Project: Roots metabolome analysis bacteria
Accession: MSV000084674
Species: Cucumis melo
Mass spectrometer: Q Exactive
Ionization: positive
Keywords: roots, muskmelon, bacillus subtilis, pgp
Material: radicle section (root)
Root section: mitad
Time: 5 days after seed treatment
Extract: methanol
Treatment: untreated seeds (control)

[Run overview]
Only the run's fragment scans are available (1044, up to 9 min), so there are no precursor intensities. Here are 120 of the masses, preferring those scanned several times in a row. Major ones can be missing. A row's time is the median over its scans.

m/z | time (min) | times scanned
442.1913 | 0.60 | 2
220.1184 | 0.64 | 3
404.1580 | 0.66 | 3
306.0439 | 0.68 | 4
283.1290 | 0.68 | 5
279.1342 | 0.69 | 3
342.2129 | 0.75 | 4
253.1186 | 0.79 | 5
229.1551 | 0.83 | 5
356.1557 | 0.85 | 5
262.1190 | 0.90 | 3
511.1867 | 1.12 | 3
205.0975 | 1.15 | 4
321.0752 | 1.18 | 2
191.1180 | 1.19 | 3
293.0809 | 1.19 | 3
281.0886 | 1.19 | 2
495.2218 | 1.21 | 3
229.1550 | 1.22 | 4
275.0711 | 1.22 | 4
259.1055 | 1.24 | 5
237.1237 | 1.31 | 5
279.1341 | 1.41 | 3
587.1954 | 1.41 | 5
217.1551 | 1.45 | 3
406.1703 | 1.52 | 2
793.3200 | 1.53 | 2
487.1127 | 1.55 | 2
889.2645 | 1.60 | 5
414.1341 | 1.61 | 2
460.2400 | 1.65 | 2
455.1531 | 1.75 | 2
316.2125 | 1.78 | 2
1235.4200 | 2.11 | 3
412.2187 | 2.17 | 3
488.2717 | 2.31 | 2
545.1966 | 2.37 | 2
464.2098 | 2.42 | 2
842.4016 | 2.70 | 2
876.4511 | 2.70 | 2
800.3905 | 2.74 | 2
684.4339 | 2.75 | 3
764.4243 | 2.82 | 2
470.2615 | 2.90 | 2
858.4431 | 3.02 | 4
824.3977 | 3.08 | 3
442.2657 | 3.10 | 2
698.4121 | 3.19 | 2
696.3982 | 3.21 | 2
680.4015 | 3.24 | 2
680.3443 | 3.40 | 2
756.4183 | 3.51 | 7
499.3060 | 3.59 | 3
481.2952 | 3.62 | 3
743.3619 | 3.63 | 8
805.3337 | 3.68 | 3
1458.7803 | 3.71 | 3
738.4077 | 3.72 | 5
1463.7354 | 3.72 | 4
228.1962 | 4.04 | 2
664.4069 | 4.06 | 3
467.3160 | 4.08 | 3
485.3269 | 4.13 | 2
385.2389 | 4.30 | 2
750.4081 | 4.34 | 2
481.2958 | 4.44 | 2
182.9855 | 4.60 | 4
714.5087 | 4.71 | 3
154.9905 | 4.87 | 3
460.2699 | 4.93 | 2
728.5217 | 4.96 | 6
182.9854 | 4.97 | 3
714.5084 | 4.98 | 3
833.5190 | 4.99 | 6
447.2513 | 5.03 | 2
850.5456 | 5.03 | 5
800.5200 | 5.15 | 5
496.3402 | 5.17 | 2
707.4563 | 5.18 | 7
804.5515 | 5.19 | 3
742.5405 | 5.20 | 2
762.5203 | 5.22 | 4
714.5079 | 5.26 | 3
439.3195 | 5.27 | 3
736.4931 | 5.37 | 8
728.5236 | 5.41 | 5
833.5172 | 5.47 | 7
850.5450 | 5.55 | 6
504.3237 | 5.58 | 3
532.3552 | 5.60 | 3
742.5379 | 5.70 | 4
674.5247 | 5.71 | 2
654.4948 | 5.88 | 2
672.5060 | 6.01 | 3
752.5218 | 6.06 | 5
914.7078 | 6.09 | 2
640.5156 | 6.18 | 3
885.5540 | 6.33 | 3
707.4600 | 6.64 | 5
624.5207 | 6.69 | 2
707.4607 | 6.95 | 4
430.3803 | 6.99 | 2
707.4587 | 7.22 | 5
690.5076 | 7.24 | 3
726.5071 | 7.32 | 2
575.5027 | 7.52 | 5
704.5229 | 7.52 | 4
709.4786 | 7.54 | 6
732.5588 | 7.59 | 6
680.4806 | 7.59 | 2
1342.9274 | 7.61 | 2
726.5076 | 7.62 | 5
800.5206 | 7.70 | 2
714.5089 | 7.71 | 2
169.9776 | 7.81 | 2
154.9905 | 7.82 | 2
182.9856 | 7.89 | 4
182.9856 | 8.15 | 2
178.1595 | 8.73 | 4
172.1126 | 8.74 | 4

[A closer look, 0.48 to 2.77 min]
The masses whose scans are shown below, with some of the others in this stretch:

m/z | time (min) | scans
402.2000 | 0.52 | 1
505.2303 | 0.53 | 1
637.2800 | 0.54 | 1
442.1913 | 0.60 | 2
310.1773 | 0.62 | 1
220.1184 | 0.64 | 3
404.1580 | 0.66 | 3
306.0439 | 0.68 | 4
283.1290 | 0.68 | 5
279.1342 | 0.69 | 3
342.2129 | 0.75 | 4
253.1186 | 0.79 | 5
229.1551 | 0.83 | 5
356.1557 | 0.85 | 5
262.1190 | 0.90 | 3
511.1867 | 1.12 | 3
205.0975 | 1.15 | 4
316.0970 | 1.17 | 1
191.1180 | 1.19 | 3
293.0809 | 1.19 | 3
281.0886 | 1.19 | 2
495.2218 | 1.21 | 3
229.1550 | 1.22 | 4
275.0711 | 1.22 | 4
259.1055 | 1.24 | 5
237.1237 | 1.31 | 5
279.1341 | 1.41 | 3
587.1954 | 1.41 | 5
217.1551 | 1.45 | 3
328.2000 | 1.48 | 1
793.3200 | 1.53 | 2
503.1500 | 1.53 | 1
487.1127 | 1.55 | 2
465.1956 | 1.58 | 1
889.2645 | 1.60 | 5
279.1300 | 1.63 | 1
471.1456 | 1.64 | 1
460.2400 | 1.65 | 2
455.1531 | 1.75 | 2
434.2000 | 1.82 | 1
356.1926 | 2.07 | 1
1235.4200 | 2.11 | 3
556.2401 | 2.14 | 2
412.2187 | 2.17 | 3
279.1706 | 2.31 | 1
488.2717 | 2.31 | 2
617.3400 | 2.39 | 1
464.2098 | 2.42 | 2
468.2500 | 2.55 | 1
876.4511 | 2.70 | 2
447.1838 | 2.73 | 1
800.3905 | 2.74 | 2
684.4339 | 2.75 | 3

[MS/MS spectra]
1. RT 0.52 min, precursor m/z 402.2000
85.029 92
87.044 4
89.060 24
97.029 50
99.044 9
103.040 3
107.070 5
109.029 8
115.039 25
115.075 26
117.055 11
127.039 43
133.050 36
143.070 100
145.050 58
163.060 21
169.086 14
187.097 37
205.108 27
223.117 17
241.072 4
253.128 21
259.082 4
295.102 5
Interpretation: Ion C15H32NO11+, likely [M+NH4]+ of C15H28O11; structure open. (p = 0.81).
Peak assignments: 85.029 C4H5O2+ | 89.060 C4H9O2+ | 97.029 C5H5O2+ | 99.044 C5H7O2+ | 107.070 C4H11O3+ | 109.029 C6H5O2+ | 115.039 C5H7O3+ | 115.075 C6H11O2+ | 117.055 C5H9O3+ | 127.039 C6H7O3+ | 133.050 C5H9O4+ | 143.070 C7H11O3+ | 145.050 C6H9O4+ | 163.060 C6H11O5+ | 169.086 C9H13O3+ | 187.097 C9H15O4+ | 205.108 C9H17O5+ | 223.117 C9H19O6+ | 253.128 C10H21O7+

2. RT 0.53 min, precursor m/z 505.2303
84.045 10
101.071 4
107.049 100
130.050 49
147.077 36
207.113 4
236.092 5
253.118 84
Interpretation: Ion C24H33N4O8+, likely [2M+H]+ of C12H16N2O4; structure open. (p = 0.84). Class: Carboxylic acids and derivatives. This ion alone may not settle the call.
Peak assignments: 84.045 C4H6NO+ | 107.049 C7H7O+ | 130.050 C5H8NO3+ | 147.077 C5H11N2O3+ | 236.092 C12H14NO4+ | 253.118 C12H17N2O4+

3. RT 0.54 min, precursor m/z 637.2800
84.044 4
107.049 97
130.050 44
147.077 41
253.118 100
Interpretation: Low-mass fragments fit 147.077 C5H11N2O3+, 130.050 C5H8NO3+, 107.049 C7H7O+.

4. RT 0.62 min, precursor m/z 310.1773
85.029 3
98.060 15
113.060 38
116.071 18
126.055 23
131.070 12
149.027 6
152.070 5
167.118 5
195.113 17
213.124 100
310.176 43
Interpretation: Low-mass fragments fit 116.071 C5H10NO2+, 113.060 C6H9O2+. Tentative formulas, best first: C15H24N3O4+, score 0.41.

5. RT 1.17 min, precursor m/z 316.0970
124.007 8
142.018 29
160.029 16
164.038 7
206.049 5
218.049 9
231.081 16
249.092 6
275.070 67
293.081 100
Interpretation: Likely calcium adduct ion: CaC16H20O4+. (p = 0.86)

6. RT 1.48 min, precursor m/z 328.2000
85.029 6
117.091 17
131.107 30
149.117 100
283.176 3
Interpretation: Low-mass fragments fit 149.117 C7H17O3+, 131.107 C7H15O2+, 85.029 C4H5O2+.

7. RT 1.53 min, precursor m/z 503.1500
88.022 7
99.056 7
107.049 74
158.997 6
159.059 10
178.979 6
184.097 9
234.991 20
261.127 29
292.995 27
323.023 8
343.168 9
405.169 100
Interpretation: Low-mass fragments fit 107.049 C7H7O+, 99.056 C4H7N2O+.

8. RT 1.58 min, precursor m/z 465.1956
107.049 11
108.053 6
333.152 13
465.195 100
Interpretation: Ion C18H34NaO12+, likely [M+Na]+ of C18H34O12; structure open. This ion alone may not settle the call. (p = 0.90).
Peak assignments: 107.049 C7H7O+ | 333.152 C13H26NaO8+ | 465.195 precursor

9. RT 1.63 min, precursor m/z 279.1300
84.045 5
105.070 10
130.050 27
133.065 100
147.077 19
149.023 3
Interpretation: Tentative formulas, best first: C9H19N4O6+, score 0.78. The first would be C9H18N4O6 as [M+H]+. Under C9H19N4O6+: peaks explained: 147.077 C5H11N2O3+, 130.050 C5H8NO3+, 84.045 C4H6NO+.

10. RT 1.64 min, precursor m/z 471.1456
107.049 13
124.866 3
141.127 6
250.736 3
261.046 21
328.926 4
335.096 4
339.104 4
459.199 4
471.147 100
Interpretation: Precursor loses C5H8O4 to 339.104. Tentative formulas, best first: C19H28NaO12+, score 0.23.

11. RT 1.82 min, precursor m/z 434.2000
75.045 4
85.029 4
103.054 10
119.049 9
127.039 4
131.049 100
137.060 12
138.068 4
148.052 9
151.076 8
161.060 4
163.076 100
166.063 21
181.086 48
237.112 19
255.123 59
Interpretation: Tentatively COc1cc(C=CCO)ccc1OC(CO)COC1OC(CO)C(O)C(O)C1O or a related isomer (C19H28O10, [M+NH4]+). (p = 0.52).
Peak assignments: 75.045 C3H7O2+ | 85.029 C4H5O2+ | 103.054 C8H7+ | 119.049 C8H7O+ | 131.049 C9H7O+ | 137.060 C8H9O2+ | 151.076 C9H11O2+ | 161.060 C10H9O2+ | 163.076 C10H11O2+ | 166.063 C9H10O3+• | 181.086 C10H13O3+ | 237.112 C13H17O4+ | 255.123 C13H19O5+
Chance of each structure for C19H28O10 [M+NH4]+: COc1cc(C=CCO)ccc1OC(CO)COC1OC(CO)C(O)C(O)C1O 28% | COc1cc(C=CCOC(CO)COC2OC(CO)C(O)C(O)C2O)ccc1O 13% | none of these 59%

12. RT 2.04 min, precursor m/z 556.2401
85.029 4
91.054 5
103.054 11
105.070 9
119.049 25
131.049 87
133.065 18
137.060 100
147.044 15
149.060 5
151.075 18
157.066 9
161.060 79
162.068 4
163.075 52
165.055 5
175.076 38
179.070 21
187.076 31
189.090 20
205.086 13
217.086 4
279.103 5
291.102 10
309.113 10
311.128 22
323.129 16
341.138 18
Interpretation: Tentatively COc1cc(C(OC2OC(CO)C(O)C(O)C2O)C(CO)Oc2ccc(C=CCO)cc2OC)ccc1O or a related isomer (C26H34O12, [M+NH4]+). (p = 0.53).
Peak assignments: 85.029 C4H5O2+ | 91.054 C7H7+ | 103.054 C8H7+ | 105.070 C8H9+ | 119.049 C8H7O+ | 131.049 C9H7O+ | 133.065 C9H9O+ | 137.060 C8H9O2+ | 147.044 C9H7O2+ | 149.060 C9H9O2+ | 151.075 C9H11O2+ | 157.066 C11H9O+ | 161.060 C10H9O2+ | 163.075 C10H11O2+ | 165.055 C9H9O3+ | 175.076 C11H11O2+ | 179.070 C10H11O3+ | 187.076 C12H11O2+ | 189.090 C12H13O2+ | 205.086 C12H13O3+ | 217.086 C13H13O3+ | 279.103 C18H15O3+ | 291.102 C19H15O3+

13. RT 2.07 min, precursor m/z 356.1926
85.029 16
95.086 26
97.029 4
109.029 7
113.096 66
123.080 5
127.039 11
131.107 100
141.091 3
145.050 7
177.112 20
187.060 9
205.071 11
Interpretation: Tentative formulas, best first: C14H30NO9+, score 0.82. The first would be C14H26O9 as [M+NH4]+. Under C14H30NO9+: fragment formulas: 187.060 C8H11O5+, 177.112 C8H17O4+, 145.050 C6H9O4+, 131.107 C7H15O2+, 127.039 C6H7O3+, 123.080 C8H11O+, 113.096 C7H13O+, 109.029 C6H5O2+, 97.029 C5H5O2+, 95.086 C7H11+, 85.029 C4H5O2+.

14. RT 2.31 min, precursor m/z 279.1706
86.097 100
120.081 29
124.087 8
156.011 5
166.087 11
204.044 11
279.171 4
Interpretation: Tentatively H-Leu-Phe-OH, CC(C)CC(N)C(=O)NC(Cc1ccccc1)C(=O)O or a related isomer (C15H22N2O3, [M+H]+). (p = 0.52). Class: Carboxylic acids and derivatives.
Peak assignments: 86.097 C5H12N+ | 120.081 C8H10N+ | 166.087 C9H12NO2+ | 279.171 precursor

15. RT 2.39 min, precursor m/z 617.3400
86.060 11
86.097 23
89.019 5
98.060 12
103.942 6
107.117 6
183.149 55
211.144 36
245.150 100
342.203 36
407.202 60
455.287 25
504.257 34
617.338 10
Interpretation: Ion C28H49N4O11+, likely [M+H]+ of C28H48N4O11; structure open. (p = 0.89).
Peak assignments: 86.060 C4H8NO+ | 86.097 C5H12N+ | 98.060 C5H8NO+ | 183.149 C10H19N2O+ | 211.144 C11H19N2O2+ | 245.150 C11H21N2O4+ | 342.203 C16H28N3O5+ | 407.202 C17H31N2O9+ | 455.287 C22H39N4O6+ | 504.257 C22H38N3O10+ | 617.338 precursor

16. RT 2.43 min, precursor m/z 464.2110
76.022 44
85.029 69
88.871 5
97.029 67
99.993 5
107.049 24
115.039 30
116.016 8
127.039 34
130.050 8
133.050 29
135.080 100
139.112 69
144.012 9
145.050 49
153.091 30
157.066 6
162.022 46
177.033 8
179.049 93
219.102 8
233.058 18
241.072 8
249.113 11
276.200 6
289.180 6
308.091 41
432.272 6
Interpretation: Tentative formulas, best first: C24H34NO6S+, score 0.75. Under C24H34NO6S+: assigned ions: 289.180 C18H25O3+, 249.113 C14H17O4+, 241.072 C11H13O6+, 219.102 C13H15O3+, 179.049 C13H7O+, 162.022 C5H8NO3S+, 153.091 C9H13O2+, 145.050 C6H9O4+, 144.012 C5H6NO2S+, 139.112 C9H15O+, 135.080 C9H11O+, 133.050 C5H9O4+, 130.050 C5H8NO3+, 127.039 C6H7O3+, 116.016 C4H6NOS+, 115.039 C5H7O3+, 107.049 C7H7O+, 97.029 C5H5O2+, 85.029 C4H5O2+, 76.022 C2H6NS+.

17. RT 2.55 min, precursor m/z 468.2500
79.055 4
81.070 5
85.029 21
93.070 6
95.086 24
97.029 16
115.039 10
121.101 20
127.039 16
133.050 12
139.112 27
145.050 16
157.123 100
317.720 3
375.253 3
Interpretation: Low-mass fragments fit 157.123 C9H17O2+, 139.112 C9H15O+, 127.039 C6H7O3+, 121.101 C9H13+, 115.039 C5H7O3+, 97.029 C5H5O2+, 95.086 C7H11+, 93.070 C7H9+, 85.029 C4H5O2+. Tentative formulas, best first: C24H39NO6P+, score 0.13.

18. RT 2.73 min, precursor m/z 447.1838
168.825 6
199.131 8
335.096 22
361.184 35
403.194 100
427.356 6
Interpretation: Precursor loses CO2 to 403.194, C3H2O3 to 361.184. Tentative formulas, best first: C18H32NaO11+, score 0.62. The first would be C18H32O11 as [M+Na]+. Under C18H32NaO11+: peaks explained: 403.194 C17H32NaO9+, 199.131 C9H20NaO3+.

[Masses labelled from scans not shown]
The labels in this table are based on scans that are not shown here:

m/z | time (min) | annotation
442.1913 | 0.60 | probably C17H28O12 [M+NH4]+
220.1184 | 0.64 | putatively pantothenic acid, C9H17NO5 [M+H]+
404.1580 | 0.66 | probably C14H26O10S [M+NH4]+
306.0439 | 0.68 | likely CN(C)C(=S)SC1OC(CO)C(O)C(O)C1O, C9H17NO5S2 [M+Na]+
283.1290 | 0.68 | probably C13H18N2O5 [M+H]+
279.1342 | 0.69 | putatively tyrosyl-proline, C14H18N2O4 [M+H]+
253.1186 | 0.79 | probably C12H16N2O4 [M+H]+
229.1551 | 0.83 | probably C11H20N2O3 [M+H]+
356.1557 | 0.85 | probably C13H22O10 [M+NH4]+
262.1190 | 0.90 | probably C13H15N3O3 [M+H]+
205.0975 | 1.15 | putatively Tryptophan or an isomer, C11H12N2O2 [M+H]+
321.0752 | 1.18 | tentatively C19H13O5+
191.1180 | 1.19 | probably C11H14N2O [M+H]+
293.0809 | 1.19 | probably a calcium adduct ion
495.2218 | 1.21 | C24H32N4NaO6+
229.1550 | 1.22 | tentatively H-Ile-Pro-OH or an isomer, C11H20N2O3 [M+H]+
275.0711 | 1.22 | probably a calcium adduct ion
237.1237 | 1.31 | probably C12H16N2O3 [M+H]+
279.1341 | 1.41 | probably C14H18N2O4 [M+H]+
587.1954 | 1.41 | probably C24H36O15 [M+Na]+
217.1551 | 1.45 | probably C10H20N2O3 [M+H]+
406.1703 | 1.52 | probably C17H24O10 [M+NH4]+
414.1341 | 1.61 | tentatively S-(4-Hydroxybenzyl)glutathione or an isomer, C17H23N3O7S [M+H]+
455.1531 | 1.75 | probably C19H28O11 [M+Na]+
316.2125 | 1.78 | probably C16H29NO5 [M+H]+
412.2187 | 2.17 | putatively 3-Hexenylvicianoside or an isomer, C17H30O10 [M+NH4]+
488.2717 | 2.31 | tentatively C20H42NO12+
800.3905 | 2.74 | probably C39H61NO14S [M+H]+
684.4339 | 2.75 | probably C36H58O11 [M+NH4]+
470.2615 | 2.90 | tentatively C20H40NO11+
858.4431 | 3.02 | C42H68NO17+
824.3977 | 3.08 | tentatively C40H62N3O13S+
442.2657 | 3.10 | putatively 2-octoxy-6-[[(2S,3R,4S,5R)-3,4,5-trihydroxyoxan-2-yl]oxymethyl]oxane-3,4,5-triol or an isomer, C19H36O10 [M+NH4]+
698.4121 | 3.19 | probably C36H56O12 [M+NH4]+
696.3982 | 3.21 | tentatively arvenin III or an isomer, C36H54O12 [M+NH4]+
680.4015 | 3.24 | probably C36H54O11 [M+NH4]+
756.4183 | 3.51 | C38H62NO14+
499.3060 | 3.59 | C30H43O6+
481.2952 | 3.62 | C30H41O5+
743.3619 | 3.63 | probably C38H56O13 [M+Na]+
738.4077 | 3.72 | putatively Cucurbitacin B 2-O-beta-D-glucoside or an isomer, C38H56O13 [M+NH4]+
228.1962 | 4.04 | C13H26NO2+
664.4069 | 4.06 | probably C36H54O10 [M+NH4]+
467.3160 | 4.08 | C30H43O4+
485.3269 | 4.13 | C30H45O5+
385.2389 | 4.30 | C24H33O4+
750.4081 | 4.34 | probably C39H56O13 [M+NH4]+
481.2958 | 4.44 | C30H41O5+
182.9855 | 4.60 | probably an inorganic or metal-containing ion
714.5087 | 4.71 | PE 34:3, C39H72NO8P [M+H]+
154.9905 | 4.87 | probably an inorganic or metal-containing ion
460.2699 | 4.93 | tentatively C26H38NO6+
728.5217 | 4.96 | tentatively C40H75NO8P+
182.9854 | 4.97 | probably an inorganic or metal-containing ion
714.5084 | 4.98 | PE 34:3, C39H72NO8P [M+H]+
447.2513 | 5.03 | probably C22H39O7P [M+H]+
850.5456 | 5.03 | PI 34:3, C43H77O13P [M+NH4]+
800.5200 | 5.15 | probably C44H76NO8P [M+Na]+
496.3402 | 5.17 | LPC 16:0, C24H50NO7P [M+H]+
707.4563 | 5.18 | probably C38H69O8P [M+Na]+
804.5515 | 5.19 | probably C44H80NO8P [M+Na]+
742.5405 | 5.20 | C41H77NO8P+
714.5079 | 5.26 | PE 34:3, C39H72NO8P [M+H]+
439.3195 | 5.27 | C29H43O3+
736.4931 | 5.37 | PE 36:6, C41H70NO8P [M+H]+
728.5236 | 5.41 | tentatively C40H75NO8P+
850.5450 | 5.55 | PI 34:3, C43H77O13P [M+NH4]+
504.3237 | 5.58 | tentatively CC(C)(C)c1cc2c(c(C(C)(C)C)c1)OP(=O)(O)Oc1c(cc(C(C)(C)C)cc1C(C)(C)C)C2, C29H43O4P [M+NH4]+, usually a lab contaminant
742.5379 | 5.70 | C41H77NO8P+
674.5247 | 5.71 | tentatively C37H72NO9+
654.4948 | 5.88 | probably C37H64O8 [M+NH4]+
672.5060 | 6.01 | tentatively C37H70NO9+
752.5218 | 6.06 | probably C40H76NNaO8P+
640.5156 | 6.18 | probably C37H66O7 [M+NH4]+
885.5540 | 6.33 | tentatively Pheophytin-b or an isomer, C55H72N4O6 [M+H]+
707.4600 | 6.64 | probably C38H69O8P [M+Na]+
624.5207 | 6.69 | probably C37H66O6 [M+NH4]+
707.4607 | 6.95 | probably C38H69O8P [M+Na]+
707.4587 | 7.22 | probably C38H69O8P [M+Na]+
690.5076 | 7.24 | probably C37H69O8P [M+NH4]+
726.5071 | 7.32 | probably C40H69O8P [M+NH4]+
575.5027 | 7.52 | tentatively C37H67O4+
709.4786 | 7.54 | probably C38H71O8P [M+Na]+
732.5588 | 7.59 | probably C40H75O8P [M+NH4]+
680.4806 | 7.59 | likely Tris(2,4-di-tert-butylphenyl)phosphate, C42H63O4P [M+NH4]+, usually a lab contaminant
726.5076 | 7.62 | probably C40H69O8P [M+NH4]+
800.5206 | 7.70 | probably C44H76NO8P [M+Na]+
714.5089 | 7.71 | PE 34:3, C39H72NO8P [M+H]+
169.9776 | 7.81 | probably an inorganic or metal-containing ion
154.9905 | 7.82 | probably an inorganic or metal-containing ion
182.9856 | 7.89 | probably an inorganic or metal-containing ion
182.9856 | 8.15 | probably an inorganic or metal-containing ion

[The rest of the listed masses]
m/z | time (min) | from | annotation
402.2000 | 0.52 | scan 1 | probably C15H28O11 [M+NH4]+
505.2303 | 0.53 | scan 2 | probably C12H16N2O4 [2M+H]+
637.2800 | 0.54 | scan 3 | unknown
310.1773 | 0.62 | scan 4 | unknown
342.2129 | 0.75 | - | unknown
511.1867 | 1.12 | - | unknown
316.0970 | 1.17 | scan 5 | probably a calcium adduct ion
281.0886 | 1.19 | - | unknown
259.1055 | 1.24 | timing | probably [M+Na]+ of the molecule that gives 237.1237 (C12H16N2O3)
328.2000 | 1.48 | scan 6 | unknown
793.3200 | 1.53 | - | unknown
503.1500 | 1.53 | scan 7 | unknown
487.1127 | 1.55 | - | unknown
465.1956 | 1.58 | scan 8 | probably C18H34O12 [M+Na]+
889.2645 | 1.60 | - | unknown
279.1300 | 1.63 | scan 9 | unknown
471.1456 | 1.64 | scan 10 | unknown
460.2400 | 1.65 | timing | probably [M+NH4]+ of the molecule that gives 465.1956 (C18H34O12)
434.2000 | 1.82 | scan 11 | tentatively COc1cc(C=CCO)ccc1OC(CO)COC1OC(CO)C(O)C(O)C1O or an isomer, C19H28O10 [M+NH4]+
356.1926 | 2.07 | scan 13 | unknown
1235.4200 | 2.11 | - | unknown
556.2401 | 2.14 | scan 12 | tentatively COc1cc(C(OC2OC(CO)C(O)C(O)C2O)C(CO)Oc2ccc(C=CCO)cc2OC)ccc1O or an isomer, C26H34O12 [M+NH4]+
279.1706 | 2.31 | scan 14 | tentatively H-Leu-Phe-OH or an isomer, C15H22N2O3 [M+H]+
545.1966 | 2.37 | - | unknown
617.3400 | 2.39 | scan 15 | probably C28H48N4O11 [M+H]+
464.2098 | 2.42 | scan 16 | unknown
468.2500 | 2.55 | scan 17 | unknown
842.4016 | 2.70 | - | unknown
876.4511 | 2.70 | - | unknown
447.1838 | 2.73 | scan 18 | unknown
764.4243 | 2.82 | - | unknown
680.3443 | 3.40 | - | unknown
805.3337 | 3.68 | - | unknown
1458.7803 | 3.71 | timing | probably [2M+NH4]+ of the molecule that gives 738.4077 (putatively Cucurbitacin B 2-O-beta-D-glucoside or an isomer)
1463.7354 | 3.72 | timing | probably [2M+Na]+ of the molecule that gives 738.4077 (putatively Cucurbitacin B 2-O-beta-D-glucoside or an isomer)
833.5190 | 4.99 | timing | probably [M+H]+ of the molecule that gives 850.5456 (PI 34:3)
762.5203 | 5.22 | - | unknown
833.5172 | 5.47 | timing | probably [M+H]+ of the molecule that gives 850.5450 (PI 34:3)
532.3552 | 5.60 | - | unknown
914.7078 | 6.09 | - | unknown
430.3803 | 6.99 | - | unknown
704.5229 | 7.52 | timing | probably [M+NH4]+ of the molecule that gives 709.4786 (C38H71O8P)
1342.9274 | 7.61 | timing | probably [2M+NH4]+ of the molecule that gives 680.4806 (likely Tris(2,4-di-tert-butylphenyl)phosphate), usually a lab contaminant
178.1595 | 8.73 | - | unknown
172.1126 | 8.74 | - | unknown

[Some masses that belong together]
- At 1.31 min, 2 masses probably come from one molecule, C12H16N2O3: 237.1237 [M+H]+ and 259.1055 [M+Na]+.
- At 1.58 min, 2 masses probably come from one molecule, C18H34O12: 465.1956 [M+Na]+ and 460.2400 [M+NH4]+.
- At 3.72 min, 3 masses probably come from one molecule, putatively Cucurbitacin B 2-O-beta-D-glucoside or an isomer (C38H56O13): 738.4077 [M+NH4]+, 1463.7354 [2M+Na]+ and 1458.7803 [2M+NH4]+.
- At 5.03 min, 2 masses probably come from one molecule, PI 34:3 (C43H77O13P): 850.5456 [M+NH4]+ and 833.5190 [M+H]+.
- At 5.55 min, 2 masses probably come from one molecule, PI 34:3 (C43H77O13P): 850.5450 [M+NH4]+ and 833.5172 [M+H]+.
- At 7.54 min, 2 masses probably come from one molecule, C38H71O8P: 709.4786 [M+Na]+ and 704.5229 [M+NH4]+.
- At 7.59 min, 2 masses probably come from one molecule, likely Tris(2,4-di-tert-butylphenyl)phosphate (C42H63O4P), usually a lab contaminant: 680.4806 [M+NH4]+ and 1342.9274 [2M+NH4]+.